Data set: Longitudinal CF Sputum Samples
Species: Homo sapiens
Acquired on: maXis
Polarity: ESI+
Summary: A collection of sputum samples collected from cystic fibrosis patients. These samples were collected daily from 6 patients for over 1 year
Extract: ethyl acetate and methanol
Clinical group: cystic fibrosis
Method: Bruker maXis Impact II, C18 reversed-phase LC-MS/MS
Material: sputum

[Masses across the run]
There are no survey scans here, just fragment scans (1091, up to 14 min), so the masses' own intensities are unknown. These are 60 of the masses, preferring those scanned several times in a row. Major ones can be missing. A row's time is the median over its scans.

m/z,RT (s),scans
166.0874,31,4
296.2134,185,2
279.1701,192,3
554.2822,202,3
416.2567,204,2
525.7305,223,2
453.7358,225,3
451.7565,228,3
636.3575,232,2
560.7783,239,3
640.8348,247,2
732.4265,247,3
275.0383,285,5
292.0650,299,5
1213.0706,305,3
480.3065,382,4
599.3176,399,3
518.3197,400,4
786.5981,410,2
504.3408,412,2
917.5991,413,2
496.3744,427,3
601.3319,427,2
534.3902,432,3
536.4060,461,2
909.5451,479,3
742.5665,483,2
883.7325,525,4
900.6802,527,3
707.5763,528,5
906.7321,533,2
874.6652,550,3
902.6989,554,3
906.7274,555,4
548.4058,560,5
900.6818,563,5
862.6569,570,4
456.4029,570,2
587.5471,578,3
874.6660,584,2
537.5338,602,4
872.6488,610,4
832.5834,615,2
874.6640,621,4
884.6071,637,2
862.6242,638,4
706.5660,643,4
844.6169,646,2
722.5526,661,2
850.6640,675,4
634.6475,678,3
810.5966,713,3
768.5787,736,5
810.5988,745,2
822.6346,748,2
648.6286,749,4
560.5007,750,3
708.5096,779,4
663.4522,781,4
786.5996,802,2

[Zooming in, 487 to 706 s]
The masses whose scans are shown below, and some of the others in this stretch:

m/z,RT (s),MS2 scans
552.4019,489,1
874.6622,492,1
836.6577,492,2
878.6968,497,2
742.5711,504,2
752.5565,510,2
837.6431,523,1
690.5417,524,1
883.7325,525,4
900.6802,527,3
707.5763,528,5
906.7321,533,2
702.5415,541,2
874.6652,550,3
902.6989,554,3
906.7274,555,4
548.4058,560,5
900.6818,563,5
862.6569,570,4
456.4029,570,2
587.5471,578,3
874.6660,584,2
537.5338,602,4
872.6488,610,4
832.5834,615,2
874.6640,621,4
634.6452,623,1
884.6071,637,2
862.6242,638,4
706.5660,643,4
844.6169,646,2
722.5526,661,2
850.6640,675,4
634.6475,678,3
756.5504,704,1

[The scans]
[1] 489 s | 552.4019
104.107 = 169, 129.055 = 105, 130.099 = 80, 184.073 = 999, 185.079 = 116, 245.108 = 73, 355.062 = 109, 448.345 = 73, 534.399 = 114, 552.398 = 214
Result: LPC 20:0, C28H58NO7P, [M+H]+; lysophosphatidylcholine by its class-specific fragments.
Peak assignments:
104.107 C5H14NO+
129.055 C6H9O3+
448.345 C27H46NO4+
552.398 C28H59NO7P+ precursor

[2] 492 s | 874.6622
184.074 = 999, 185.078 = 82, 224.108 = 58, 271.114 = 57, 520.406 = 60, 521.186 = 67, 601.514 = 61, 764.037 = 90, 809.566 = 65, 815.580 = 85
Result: ether phosphatidylcholine; PC O-44:7; C52H92NO7P; [M+H]+.
Peak assignments:
224.108 C15H14NO+
271.114 C20H15O+

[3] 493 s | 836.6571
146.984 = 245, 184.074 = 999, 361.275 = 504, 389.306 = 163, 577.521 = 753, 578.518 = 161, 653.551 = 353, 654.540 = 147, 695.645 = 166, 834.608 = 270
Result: Ion formula probably C45H92N2O9P+. What was isolated is the M+1 isotope of that ion.

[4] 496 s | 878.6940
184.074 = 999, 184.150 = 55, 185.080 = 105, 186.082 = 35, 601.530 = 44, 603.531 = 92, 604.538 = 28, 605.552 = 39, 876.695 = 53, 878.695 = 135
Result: [M+H]+ of PC O-44:5, C52H96NO7P (rule-based lipid annotation). Sum composition; the individual chains are not resolved.

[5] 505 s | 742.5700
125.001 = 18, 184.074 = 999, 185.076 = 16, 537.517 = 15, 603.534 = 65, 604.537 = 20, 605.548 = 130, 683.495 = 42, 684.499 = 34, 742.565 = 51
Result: Lipid: PC O-34:3 (C42H80NO7P, [M+H]+).
Peak assignments:
603.534 C39H71O4+

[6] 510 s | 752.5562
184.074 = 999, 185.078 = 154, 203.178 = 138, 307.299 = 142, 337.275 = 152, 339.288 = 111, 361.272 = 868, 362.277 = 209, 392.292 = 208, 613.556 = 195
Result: The ion is C43H79NO7P+. Likely class: Glycerophospholipids.
Peak assignments:
307.299 C21H39O+
337.275 C21H37O3+
339.288 C21H39O3+
361.272 C23H37O3+
392.292 C20H43NO4P+
613.556 C41H73O3+

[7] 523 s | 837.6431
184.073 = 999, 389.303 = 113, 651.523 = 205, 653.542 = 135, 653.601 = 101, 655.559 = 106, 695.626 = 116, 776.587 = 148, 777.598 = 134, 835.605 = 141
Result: Tentatively the lipid PC O-40:6 (C48H86NO7P, [M+NH4]+).
Peak assignments:
653.542 C38H74N2O4P+
776.587 C45H81N2O6P+•

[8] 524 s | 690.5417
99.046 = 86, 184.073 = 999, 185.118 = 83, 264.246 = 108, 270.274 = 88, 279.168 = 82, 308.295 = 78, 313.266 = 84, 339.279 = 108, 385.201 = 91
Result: [M+H]+ of PC O-30:1, C38H76NO7P (rule-based lipid annotation).
Peak assignments:
185.118 C10H17O3+
308.295 C20H38NO+

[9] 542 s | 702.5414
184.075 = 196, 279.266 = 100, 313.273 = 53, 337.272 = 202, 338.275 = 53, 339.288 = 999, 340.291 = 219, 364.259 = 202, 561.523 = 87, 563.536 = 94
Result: The ion is C39H77NO7P+. Likely class: Glycerophospholipids.
Peak assignments:
313.273 C19H37O3+
339.288 C21H39O3+
561.523 C37H69O3+

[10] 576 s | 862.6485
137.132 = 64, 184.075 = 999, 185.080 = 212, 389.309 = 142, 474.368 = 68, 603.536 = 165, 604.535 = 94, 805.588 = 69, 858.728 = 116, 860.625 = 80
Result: Ion formula probably C47H93NO10P+.
Peak assignments:
137.132 C10H17+
389.309 C28H39N+•
603.536 C39H71O4+

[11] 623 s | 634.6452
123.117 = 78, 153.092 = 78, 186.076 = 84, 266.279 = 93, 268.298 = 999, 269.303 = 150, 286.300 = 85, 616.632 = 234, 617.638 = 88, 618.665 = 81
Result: Ion formula probably C42H84NO2+.

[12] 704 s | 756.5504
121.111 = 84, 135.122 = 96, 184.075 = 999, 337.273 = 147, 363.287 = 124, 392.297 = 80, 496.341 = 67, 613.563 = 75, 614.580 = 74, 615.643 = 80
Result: [M+H]+ of PC 34:3, C42H78NO8P.
Peak assignments:
337.273 C21H37O3+
392.297 C27H38NO+
496.341 C24H51NO7P+

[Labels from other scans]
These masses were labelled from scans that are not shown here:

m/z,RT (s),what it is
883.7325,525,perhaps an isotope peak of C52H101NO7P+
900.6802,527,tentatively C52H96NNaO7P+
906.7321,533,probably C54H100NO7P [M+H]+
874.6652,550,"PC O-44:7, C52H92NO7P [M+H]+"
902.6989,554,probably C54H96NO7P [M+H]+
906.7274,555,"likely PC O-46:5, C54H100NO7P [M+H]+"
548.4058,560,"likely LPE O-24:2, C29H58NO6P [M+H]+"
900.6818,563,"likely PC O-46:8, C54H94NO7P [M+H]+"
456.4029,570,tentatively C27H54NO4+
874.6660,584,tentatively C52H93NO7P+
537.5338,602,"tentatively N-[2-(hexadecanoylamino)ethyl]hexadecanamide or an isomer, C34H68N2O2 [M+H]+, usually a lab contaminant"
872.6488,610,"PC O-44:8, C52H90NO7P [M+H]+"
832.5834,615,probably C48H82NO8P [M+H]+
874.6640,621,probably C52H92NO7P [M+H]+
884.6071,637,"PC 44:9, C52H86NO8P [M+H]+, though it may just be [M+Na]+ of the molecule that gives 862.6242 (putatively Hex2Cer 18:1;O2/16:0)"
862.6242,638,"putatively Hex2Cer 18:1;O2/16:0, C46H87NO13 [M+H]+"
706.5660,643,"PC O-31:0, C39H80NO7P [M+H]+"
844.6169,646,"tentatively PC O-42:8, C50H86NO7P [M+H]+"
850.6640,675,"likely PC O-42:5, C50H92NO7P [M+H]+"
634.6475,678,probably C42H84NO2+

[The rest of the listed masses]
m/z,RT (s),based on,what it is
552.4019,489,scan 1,"LPC 20:0, C28H58NO7P [M+H]+"
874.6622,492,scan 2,"PC O-44:7, C52H92NO7P [M+H]+"
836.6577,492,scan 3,perhaps an isotope peak of C45H92N2O9P+
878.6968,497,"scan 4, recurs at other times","PC O-44:5, C52H96NO7P [M+H]+ (perhaps background, or a peak's tail)"
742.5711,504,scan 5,"PC O-34:3, C42H80NO7P [M+H]+"
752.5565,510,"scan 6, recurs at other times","C43H79NO7P+ (perhaps background, or a peak's tail)"
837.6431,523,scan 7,"tentatively PC O-40:6, C48H86NO7P [M+NH4]+"
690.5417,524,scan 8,"PC O-30:1, C38H76NO7P [M+H]+"
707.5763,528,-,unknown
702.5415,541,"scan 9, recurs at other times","C39H77NO7P+ (perhaps background, or a peak's tail)"
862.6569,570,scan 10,tentatively C47H93NO10P+
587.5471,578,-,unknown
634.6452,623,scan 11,tentatively C42H84NO2+
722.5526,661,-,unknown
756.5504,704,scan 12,"PC 34:3, C42H78NO8P [M+H]+"